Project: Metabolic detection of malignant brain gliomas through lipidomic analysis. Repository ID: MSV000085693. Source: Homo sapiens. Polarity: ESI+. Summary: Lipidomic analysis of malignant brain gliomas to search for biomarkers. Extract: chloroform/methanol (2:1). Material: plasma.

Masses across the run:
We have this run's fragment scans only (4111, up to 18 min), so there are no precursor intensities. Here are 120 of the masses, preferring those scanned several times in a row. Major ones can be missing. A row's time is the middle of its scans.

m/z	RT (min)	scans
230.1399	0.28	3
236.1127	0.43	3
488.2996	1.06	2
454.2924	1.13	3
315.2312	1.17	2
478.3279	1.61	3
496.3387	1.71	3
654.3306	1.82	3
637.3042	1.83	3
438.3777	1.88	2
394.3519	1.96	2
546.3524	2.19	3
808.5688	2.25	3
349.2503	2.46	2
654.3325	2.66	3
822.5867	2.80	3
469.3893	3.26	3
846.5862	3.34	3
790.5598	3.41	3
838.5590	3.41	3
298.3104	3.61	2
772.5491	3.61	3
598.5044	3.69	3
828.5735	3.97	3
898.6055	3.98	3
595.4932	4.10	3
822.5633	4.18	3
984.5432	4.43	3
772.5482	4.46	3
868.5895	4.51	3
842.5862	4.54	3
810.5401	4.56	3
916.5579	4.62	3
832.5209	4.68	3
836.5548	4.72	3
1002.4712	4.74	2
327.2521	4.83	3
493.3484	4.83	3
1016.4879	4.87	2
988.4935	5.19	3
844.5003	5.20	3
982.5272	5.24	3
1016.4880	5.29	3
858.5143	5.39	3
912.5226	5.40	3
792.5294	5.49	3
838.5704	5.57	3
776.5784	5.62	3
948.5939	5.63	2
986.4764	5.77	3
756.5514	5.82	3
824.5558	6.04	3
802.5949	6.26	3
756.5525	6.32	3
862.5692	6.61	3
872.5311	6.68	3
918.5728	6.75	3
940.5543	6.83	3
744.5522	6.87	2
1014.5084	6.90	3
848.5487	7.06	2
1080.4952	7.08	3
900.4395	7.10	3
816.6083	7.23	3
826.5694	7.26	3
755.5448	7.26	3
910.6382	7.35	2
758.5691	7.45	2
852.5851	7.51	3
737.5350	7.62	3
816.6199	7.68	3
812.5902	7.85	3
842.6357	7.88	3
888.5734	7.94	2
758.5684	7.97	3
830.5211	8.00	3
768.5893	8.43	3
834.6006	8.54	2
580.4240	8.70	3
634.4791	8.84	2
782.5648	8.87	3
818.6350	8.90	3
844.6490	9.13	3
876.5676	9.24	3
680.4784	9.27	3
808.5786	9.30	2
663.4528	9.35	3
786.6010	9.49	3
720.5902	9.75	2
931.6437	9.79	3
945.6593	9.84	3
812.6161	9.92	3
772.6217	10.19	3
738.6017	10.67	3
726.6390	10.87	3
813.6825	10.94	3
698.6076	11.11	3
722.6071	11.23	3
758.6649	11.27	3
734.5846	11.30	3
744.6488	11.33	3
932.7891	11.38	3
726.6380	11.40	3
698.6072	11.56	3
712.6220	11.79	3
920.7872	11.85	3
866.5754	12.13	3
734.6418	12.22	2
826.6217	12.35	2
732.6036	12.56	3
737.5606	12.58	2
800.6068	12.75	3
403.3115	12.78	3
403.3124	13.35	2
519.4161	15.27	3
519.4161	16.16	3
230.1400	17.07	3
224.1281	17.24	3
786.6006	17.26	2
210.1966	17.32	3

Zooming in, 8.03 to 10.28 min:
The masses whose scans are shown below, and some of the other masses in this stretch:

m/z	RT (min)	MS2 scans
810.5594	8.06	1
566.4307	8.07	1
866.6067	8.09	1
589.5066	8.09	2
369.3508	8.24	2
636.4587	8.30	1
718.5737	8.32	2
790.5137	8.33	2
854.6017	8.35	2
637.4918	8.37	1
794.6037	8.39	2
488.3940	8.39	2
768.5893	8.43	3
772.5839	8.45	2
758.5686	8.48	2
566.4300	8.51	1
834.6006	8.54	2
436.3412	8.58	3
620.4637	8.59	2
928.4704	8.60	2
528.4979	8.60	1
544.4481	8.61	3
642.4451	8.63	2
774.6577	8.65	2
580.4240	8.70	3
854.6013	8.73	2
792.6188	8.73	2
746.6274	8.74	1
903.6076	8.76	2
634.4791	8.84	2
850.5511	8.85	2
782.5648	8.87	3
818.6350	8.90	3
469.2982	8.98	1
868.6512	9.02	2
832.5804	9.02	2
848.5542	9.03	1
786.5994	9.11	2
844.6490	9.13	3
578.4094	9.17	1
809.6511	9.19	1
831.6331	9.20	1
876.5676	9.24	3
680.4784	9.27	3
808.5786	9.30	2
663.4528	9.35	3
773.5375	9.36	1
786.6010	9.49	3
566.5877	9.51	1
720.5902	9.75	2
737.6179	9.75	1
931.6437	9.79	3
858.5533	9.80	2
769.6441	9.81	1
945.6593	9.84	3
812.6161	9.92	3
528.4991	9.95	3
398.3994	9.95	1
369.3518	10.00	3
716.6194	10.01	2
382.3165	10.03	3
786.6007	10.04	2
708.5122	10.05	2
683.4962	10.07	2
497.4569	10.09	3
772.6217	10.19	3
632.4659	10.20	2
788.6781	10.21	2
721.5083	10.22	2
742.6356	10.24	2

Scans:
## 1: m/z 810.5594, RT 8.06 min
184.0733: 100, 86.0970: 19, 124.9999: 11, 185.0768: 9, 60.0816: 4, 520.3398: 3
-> Ion formula probably C45H81NO9P+.
Fragment ions: 124.9999 = C2H6O4P+; 86.0970 = C5H12N+

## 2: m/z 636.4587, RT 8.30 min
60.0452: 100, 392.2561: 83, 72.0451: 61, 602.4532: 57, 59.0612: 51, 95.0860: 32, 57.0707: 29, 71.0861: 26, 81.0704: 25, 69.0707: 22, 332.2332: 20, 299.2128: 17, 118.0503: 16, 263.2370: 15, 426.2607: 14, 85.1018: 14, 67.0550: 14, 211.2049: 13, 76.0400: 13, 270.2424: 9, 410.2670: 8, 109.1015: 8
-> Ion formula probably C33H67NO8P+. (p = 0.64). Class: Glycerophospholipids.
Fragment ions: 426.2607 = C19H41NO7P+; 410.2670 = C19H41NO6P+; 392.2561 = C19H39NO5P+; 332.2332 = C21H32O3+•; 270.2424 = C16H32NO2+; 263.2370 = C18H31O+; 211.2049 = C14H27O+; 118.0503 = C4H8NO3+; 109.1015 = C8H13+; 95.0860 = C7H11+; 85.1018 = C6H13+; 81.0704 = C6H9+; 76.0400 = C2H6NO2+; 72.0451 = C3H6NO+; 71.0861 = C5H11+; 69.0707 = C5H9+; 67.0550 = C5H7+; 60.0452 = C2H6NO+; 57.0707 = C4H9+

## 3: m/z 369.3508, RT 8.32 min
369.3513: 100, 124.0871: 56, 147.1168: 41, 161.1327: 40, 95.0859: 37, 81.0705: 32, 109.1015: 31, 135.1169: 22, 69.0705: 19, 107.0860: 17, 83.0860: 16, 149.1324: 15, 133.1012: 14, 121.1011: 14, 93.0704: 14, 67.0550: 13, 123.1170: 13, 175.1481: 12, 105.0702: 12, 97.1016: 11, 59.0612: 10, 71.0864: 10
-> Ion formula C27H45+; adduct and structure open. (p = 1.00). Class: Steroids and steroid derivatives.
Possible structures (probability): Cholestan-3-One, CC(C)CCCC(C)C1CCC2C3CCC4CC(=O)CCC4(C)C3CCC12C as [M+H-H2O]+, p=0.18; 5-beta-cholestan-3-beta,6-beta-diol, CC(C)CCCC(C)C1CCC2C3CC(O)C4CC(O)CCC4(C)C3CCC12C as [M+H-2H2O]+, p=0.07; 5beta-cholestane-3alpha,7alpha-diol, CC(C)CCCC(C)C1CCC2C3C(O)CC4CC(O)CCC4(C)C3CCC12C as [M+H-2H2O]+, p=0.06; 5alpha-Hydroxycholesterol, CC(C)CCCC(C)C1CCC2C3CCC4(O)CC(O)CCC4(C)C3CCC12C as [M+H-2H2O]+, p=0.06; CC(C)CCCC(C)C1CCC2C3CCC4CC(O)CC(O)C4(C)C3CCC12C as [M+H-2H2O]+, p=0.05; something else, p=0.58
Fragment ions: 369.3513 = C27H45+ precursor; 175.1481 = C13H19+; 161.1327 = C12H17+; 149.1324 = C11H17+; 147.1168 = C11H15+; 135.1169 = C10H15+; 133.1012 = C10H13+; 123.1170 = C9H15+; 121.1011 = C9H13+; 109.1015 = C8H13+; 107.0860 = C8H11+; 105.0702 = C8H9+; 97.1016 = C7H13+; 95.0859 = C7H11+; 93.0704 = C7H9+; 83.0860 = C6H11+; 81.0705 = C6H9+; 71.0864 = C5H11+; 69.0705 = C5H9+; 67.0550 = C5H7+

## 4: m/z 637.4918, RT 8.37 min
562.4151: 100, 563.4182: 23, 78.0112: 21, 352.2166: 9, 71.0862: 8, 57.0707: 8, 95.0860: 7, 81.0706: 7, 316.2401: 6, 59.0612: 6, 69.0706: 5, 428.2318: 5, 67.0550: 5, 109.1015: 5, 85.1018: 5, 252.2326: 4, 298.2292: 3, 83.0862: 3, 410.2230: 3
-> Tentative formulas, best first: C40H65N2O4+ 0.11. By mass alone: 95.0860 C7H11+, 81.0706 C6H9+, 71.0862 C5H11+, 69.0706 C5H9+, 59.0612 C2H7N2+, 57.0707 C4H9+.

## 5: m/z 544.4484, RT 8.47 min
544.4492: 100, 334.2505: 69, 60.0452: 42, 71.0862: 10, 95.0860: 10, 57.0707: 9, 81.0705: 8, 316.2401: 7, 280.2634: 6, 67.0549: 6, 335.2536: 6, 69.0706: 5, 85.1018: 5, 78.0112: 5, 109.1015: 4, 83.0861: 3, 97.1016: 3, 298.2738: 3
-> Tentative formulas, best first: C31H63NO4P+ 0.70; C33H58N3O3+ 0.25. The first would be C31H62NO4P as [M+H]+. Under C31H63NO4P+: assigned ions: 334.2505 C17H37NO3P+, 280.2634 C18H34NO+, 109.1015 C8H13+, 97.1016 C7H13+, 95.0860 C7H11+, 85.1018 C6H13+, 83.0861 C6H11+, 81.0705 C6H9+, 71.0862 C5H11+, 69.0706 C5H9+, 67.0549 C5H7+, 60.0452 C2H6NO+, 57.0707 C4H9+.

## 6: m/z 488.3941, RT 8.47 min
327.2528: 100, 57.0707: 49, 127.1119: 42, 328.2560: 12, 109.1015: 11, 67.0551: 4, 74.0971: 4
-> Ion formula probably C27H54NO6+.
Fragment ions: 327.2528 = C19H35O4+; 127.1119 = C8H15O+; 109.1015 = C8H13+; 67.0551 = C5H7+; 57.0707 = C4H9+

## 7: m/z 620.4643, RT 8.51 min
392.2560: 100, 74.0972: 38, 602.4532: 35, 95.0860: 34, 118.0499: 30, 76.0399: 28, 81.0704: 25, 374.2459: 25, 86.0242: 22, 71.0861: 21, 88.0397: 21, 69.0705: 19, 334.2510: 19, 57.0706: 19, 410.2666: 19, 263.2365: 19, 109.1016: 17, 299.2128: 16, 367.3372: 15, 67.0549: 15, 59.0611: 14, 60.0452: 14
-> Tentative formulas, best first: C33H67NO7P+ 0.87; C35H62N3O6+ 0.12. The first would be C33H66NO7P as [M+H]+. Under C33H67NO7P+: assigned product ions: 602.4532 C33H65NO6P+, 410.2666 C19H41NO6P+, 392.2560 C19H39NO5P+, 374.2459 C19H37NO4P+, 334.2510 C17H37NO3P+, 263.2365 C18H31O+, 118.0499 C4H8NO3+, 109.1016 C8H13+, 95.0860 C7H11+, 88.0397 C3H6NO2+, 86.0242 C3H4NO2+, 81.0704 C6H9+, 76.0399 C2H6NO2+, 74.0972 C4H12N+, 71.0861 C5H11+, 69.0705 C5H9+, 67.0549 C5H7+, 60.0452 C2H6NO+, 57.0706 C4H9+. Neutral losses: H2O to 602.4532.

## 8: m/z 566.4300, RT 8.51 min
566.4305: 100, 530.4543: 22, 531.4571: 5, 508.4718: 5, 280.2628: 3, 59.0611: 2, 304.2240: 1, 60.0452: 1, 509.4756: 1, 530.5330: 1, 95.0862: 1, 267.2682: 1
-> Neutral losses: HCl to 530.4543. By mass alone: 59.0611 C2H7N2+.

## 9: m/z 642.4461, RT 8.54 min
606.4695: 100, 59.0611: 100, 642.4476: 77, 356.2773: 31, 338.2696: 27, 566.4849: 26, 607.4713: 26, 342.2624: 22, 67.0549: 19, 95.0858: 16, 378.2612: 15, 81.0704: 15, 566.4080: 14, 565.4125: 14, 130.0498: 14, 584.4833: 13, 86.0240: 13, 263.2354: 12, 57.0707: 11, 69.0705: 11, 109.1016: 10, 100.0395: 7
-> Neutral losses: HCl to 606.4695. By mass alone: 109.1016 C8H13+, 100.0395 C4H6NO2+, 95.0858 C7H11+, 86.0240 C3H4NO2+, 81.0704 C6H9+, 69.0705 C5H9+, 67.0549 C5H7+, 59.0611 C2H7N2+, 57.0707 C4H9+.

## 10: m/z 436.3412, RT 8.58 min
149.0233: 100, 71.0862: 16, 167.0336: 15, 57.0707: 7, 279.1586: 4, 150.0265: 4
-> Likely formula C26H42O4 ([M+NH4]+, ion C26H46NO4+). (p = 0.93). Class: Benzene and substituted derivatives.
Possible structures for C26H42O4 [M+NH4]+ (probability): Dinonyl phthalate, CCCCCCCCCOC(=O)c1ccccc1C(=O)OCCCCCCCCC, p=0.11; Octyl decyl phthalate, CCCCCCCCCCOC(=O)c1ccccc1C(=O)OCCCCCCCC, p=0.05; 1-O-heptyl 2-O-undecyl benzene-1,2-dicarboxylate, CCCCCCCCCCCOC(=O)c1ccccc1C(=O)OCCCCCCC, p=0.04; bis(2-ethylheptyl) benzene-1,2-dicarboxylate, CCCCCC(CC)COC(=O)c1ccccc1C(=O)OCC(CC)CCCCC, p=0.03; something else, p=0.77
Fragment ions: 279.1586 = C16H23O4+; 167.0336 = C8H7O4+; 149.0233 = C8H5O3+; 71.0862 = C5H11+; 57.0707 = C4H9+

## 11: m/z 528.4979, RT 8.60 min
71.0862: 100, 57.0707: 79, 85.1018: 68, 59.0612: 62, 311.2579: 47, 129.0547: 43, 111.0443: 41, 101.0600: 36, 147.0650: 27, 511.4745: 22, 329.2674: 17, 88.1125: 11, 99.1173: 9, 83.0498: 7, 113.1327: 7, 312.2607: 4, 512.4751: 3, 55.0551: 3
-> Likely formula C32H62O4 ([M+NH4]+, ion C32H66NO4+). (p = 0.90). Class: Fatty Acyls.
Possible structures for C32H62O4 [M+NH4]+ (probability): bis(11-methyldodecyl) hexanedioate, CC(C)CCCCCCCCCCOC(=O)CCCCC(=O)OCCCCCCCCCCC(C)C, p=0.16; ditridecyl hexanedioate, CCCCCCCCCCCCCOC(=O)CCCCC(=O)OCCCCCCCCCCCCC, p=0.12; something else, p=0.72
Fragment ions: 511.4745 = C32H63O4+ (NH3 lost); 329.2674 = C19H37O4+; 147.0650 = C6H11O4+; 129.0547 = C6H9O3+; 113.1327 = C8H17+; 111.0443 = C6H7O2+; 101.0600 = C5H9O2+; 99.1173 = C7H15+; 85.1018 = C6H13+; 83.0498 = C5H7O+; 71.0862 = C5H11+; 57.0707 = C4H9+

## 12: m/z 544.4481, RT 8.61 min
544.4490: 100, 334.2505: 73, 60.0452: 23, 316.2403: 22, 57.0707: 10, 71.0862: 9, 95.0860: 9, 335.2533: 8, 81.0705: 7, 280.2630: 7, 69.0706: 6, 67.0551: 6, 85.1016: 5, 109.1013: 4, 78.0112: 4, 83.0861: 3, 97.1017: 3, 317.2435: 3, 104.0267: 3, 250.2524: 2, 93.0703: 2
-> Tentative formulas, best first: C31H63NO4P+ 0.76; C33H58N3O3+ 0.15. The first would be C31H62NO4P as [M+H]+. Under C31H63NO4P+: assigned product ions: 334.2505 C17H37NO3P+, 280.2630 C18H34NO+, 109.1013 C8H13+, 97.1017 C7H13+, 95.0860 C7H11+, 85.1016 C6H13+, 83.0861 C6H11+, 81.0705 C6H9+, 71.0862 C5H11+, 69.0706 C5H9+, 67.0551 C5H7+, 60.0452 C2H6NO+, 57.0707 C4H9+.

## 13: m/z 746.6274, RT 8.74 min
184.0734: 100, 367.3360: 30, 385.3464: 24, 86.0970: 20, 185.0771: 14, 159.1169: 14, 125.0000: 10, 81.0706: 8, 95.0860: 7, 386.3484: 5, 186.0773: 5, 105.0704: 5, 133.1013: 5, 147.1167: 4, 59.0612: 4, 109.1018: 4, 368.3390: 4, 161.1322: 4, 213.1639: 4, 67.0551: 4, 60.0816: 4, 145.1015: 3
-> By mass alone: 159.1169 C12H15+, 105.0704 C8H9+, 95.0860 C7H11+, 86.0970 C5H12N+, 81.0706 C6H9+.

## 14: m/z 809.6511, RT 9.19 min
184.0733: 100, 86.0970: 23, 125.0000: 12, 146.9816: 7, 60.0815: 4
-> [M+H]+ of SM 42:4;O2, C47H89N2O6P. This ion alone may not settle the call. (p = 0.90).
Fragment ions: 125.0000 = C2H6O4P+; 86.0970 = C5H12N+

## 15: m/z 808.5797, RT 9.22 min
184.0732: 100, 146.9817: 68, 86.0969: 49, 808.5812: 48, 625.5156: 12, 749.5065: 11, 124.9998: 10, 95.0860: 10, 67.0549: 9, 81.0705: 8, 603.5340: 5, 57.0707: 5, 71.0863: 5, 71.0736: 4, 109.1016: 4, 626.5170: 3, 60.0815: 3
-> Ion formula probably C44H84NNaO8P+. (p = 0.52).
Fragment ions: 808.5812 = C44H84NNaO8P+ precursor; 749.5065 = C41H75NaO8P+ (C3H9N lost); 146.9817 = C2H5NaO4P+; 95.0860 = C7H11+; 86.0969 = C5H12N+; 81.0705 = C6H9+; 71.0863 = C5H11+; 67.0549 = C5H7+; 57.0707 = C4H9+

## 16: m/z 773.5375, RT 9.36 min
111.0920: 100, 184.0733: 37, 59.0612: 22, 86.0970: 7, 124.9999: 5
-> By mass alone: 111.0920 C6H11N2+, 86.0970 C5H12N+, 59.0612 C2H7N2+.

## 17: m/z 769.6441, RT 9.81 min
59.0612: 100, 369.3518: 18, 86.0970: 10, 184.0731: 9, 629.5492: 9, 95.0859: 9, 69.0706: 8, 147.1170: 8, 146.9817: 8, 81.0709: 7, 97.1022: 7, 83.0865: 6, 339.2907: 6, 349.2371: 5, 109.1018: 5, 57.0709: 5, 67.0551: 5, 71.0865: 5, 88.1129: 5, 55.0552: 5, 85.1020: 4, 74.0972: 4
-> By mass alone: 147.1170 C11H15+, 109.1018 C8H13+, 97.1022 C7H13+, 95.0859 C7H11+, 86.0970 C5H12N+, 83.0865 C6H11+, 81.0709 C6H9+, 71.0865 C5H11+, 69.0706 C5H9+, 67.0551 C5H7+, 59.0612 C2H7N2+, 57.0709 C4H9+.

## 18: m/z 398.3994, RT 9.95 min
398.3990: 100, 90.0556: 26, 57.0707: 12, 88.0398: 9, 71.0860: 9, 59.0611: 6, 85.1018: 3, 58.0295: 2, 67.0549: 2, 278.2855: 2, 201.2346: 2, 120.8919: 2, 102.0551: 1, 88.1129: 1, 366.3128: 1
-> Likely formula C25H51NO2 ([M+H]+, ion C25H52NO2+). (p = 0.92).
Fragment ions: 398.3990 = C25H52NO2+ precursor; 102.0551 = C4H8NO2+; 90.0556 = C3H8NO2+; 88.1129 = C5H14N+; 88.0398 = C3H6NO2+; 85.1018 = C6H13+; 71.0860 = C5H11+; 67.0549 = C5H7+; 58.0295 = C2H4NO+; 57.0707 = C4H9+

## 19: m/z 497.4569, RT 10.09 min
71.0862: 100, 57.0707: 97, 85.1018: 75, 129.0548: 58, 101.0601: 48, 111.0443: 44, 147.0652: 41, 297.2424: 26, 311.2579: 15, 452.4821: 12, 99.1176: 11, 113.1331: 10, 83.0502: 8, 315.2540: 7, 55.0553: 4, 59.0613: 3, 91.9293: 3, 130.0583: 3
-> Ion formula C31H61O4+; adduct and structure open. (p = 0.99). Class: Fatty Acyls.
Fragment ions: 315.2540 = C18H35O4+; 311.2579 = C19H35O3+; 297.2424 = C18H33O3+; 147.0652 = C6H11O4+; 129.0548 = C6H9O3+; 113.1331 = C8H17+; 111.0443 = C6H7O2+; 101.0601 = C5H9O2+; 99.1176 = C7H15+; 85.1018 = C6H13+; 83.0502 = C5H7O+; 71.0862 = C5H11+; 57.0707 = C4H9+

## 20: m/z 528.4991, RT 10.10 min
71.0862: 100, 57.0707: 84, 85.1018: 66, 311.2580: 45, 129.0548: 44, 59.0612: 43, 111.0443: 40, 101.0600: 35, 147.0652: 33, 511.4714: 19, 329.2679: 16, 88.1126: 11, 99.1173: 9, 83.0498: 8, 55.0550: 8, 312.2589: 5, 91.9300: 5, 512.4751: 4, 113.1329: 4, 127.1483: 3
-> Likely formula C32H62O4 ([M+NH4]+, ion C32H66NO4+). (p = 0.99). Class: Fatty Acyls.
Possible structures for C32H62O4 [M+NH4]+ (probability): bis(11-methyldodecyl) hexanedioate, CC(C)CCCCCCCCCCOC(=O)CCCCC(=O)OCCCCCCCCCCC(C)C, p=0.23; ditridecyl hexanedioate, CCCCCCCCCCCCCOC(=O)CCCCC(=O)OCCCCCCCCCCCCC, p=0.06; bis(3-butylnonyl) hexanedioate, CCCCCCC(CCCC)CCOC(=O)CCCCC(=O)OCCC(CCCC)CCCCCC, p=0.05; something else, p=0.66
Fragment ions: 511.4714 = C32H63O4+ (NH3 lost); 329.2679 = C19H37O4+; 147.0652 = C6H11O4+; 129.0548 = C6H9O3+; 111.0443 = C6H7O2+; 101.0600 = C5H9O2+; 99.1173 = C7H15+; 85.1018 = C6H13+; 83.0498 = C5H7O+; 71.0862 = C5H11+; 57.0707 = C4H9+; 55.0550 = C4H7+

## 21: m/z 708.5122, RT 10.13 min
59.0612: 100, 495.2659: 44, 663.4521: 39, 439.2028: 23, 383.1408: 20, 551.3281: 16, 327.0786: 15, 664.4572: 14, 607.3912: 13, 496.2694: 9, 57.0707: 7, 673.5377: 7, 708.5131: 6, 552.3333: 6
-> By mass alone: 59.0612 C2H7N2+, 57.0707 C4H9+.

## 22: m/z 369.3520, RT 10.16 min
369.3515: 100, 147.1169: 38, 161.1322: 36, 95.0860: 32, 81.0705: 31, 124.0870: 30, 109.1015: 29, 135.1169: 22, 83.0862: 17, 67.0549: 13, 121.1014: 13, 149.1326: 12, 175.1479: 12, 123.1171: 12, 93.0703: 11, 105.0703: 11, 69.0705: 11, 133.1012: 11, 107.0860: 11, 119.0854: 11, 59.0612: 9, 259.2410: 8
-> Ion formula C27H45+; adduct and structure open. (p = 1.00). Class: Steroids and steroid derivatives.
Fragment ions: 369.3515 = C27H45+ precursor; 259.2410 = C19H31+; 175.1479 = C13H19+; 161.1322 = C12H17+; 149.1326 = C11H17+; 147.1169 = C11H15+; 135.1169 = C10H15+; 133.1012 = C10H13+; 123.1171 = C9H15+; 121.1014 = C9H13+; 119.0854 = C9H11+; 109.1015 = C8H13+; 107.0860 = C8H11+; 105.0703 = C8H9+; 95.0860 = C7H11+; 93.0703 = C7H9+; 83.0862 = C6H11+; 81.0705 = C6H9+; 69.0705 = C5H9+; 67.0549 = C5H7+

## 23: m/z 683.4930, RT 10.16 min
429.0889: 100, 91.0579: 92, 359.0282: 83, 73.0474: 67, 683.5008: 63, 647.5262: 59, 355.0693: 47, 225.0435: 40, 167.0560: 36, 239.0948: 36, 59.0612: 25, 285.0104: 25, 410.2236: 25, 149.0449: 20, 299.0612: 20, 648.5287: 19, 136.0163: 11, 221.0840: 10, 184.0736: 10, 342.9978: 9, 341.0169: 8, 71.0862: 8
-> Reads as siloxane background ion. This scan alone may not settle the call. (p = 0.93)

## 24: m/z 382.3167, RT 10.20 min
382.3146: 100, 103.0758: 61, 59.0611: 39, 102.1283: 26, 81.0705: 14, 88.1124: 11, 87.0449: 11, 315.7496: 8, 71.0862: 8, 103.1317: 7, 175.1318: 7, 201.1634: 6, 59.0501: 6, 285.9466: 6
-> Tentative formulas, best first: C20H40N5O2+ 0.40. By mass alone: 102.1283 C6H16N+, 88.1124 C5H14N+, 87.0449 C4H7O2+, 81.0705 C6H9+, 71.0862 C5H11+, 59.0611 C2H7N2+, 59.0501 C3H7O+.

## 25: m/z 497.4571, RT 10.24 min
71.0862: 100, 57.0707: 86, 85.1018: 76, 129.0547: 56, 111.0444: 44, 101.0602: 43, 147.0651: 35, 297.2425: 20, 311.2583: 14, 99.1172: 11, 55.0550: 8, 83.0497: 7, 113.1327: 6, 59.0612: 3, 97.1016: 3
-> Ion formula C31H61O4+; adduct and structure open. (p = 0.99). Class: Fatty Acyls.
Fragment ions: 311.2583 = C19H35O3+; 297.2425 = C18H33O3+; 147.0651 = C6H11O4+; 129.0547 = C6H9O3+; 113.1327 = C8H17+; 111.0444 = C6H7O2+; 101.0602 = C5H9O2+; 99.1172 = C7H15+; 85.1018 = C6H13+; 83.0497 = C5H7O+; 71.0862 = C5H11+; 57.0707 = C4H9+; 55.0550 = C4H7+

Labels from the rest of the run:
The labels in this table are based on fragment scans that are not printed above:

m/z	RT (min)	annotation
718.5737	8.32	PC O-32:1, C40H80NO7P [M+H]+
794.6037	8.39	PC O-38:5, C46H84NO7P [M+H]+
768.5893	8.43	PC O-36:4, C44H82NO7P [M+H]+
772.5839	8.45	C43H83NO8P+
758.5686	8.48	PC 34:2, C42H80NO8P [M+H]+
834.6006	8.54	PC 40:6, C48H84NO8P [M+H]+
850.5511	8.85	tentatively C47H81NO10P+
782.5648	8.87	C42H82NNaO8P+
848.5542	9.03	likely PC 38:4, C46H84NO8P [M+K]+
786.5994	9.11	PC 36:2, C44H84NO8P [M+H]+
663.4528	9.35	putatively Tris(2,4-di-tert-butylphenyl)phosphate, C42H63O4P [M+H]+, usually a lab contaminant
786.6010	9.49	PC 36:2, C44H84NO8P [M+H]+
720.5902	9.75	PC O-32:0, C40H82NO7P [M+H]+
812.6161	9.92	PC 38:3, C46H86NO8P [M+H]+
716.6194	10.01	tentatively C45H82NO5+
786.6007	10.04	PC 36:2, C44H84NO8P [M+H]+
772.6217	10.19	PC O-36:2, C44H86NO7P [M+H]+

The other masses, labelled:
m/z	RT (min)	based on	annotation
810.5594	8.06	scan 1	tentatively C45H81NO9P+
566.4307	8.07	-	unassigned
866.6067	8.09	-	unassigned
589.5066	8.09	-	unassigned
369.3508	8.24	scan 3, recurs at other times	C27H45+ (perhaps background, or a peak's tail)
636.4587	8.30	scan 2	tentatively C33H67NO8P+
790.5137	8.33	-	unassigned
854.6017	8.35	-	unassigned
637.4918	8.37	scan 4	unassigned
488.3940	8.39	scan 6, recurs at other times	tentatively C27H54NO6+ (perhaps background, or a peak's tail)
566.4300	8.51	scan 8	unassigned
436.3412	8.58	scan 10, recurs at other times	probably C26H42O4 [M+NH4]+ (perhaps background, or a peak's tail)
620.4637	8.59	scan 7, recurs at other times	unassigned (perhaps background, or a peak's tail)
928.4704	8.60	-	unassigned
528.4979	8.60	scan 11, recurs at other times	probably C32H62O4 [M+NH4]+ (perhaps background, or a peak's tail)
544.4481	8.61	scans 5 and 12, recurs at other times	unassigned (perhaps background, or a peak's tail)
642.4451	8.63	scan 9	unassigned
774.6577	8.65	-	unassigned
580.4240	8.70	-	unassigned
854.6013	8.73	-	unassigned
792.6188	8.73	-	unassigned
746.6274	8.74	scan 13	unassigned
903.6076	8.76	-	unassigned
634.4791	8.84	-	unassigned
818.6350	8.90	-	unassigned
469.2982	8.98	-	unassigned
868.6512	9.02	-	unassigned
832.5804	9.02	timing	probably [M+Na]+ of the molecule that gives 848.5542 (likely PC 38:4)
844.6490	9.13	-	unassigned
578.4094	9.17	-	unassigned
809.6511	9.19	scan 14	likely SM 42:4;O2, C47H89N2O6P [M+H]+
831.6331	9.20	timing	probably [M+Na]+ of the molecule that gives 809.6511 (likely SM 42:4;O2)
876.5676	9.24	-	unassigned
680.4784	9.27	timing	probably [M+NH4]+ of the molecule that gives 663.4528 (putatively Tris(2,4-di-tert-butylphenyl)phosphate), usually a lab contaminant
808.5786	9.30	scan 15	tentatively C44H84NNaO8P+
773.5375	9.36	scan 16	unassigned
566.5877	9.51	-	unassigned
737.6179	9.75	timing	probably [M+NH4]+ of the molecule that gives 720.5902 (PC O-32:0)
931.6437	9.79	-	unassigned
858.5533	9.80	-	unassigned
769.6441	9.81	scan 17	unassigned
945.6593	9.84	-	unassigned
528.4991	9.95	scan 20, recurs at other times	probably C32H62O4 [M+NH4]+ (perhaps background, or a peak's tail)
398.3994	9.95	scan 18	probably C25H51NO2 [M+H]+
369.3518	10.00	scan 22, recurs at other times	C27H45+ (perhaps background, or a peak's tail)
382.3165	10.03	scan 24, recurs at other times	unassigned (perhaps background, or a peak's tail)
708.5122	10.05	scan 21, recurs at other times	unassigned (perhaps background, or a peak's tail)
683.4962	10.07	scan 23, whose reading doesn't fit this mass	unassigned
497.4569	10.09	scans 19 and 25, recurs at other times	C31H61O4+ (perhaps background, or a peak's tail)
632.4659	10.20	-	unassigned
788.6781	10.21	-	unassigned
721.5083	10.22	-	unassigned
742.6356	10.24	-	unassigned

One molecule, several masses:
- At 9.03 min, 2 masses probably come from one molecule, likely PC 38:4 (C46H84NO8P): 848.5542 [M+K]+ and 832.5804 [M+Na]+.
- At 9.19 min, 2 masses probably come from one molecule, likely SM 42:4;O2 (C47H89N2O6P): 809.6511 [M+H]+ and 831.6331 [M+Na]+.
- At 9.35 min, 2 masses probably come from one molecule, putatively Tris(2,4-di-tert-butylphenyl)phosphate (C42H63O4P), usually a lab contaminant: 663.4528 [M+H]+ and 680.4784 [M+NH4]+.
- At 9.75 min, 2 masses probably come from one molecule, PC O-32:0 (C40H82NO7P): 720.5902 [M+H]+ and 737.6179 [M+NH4]+.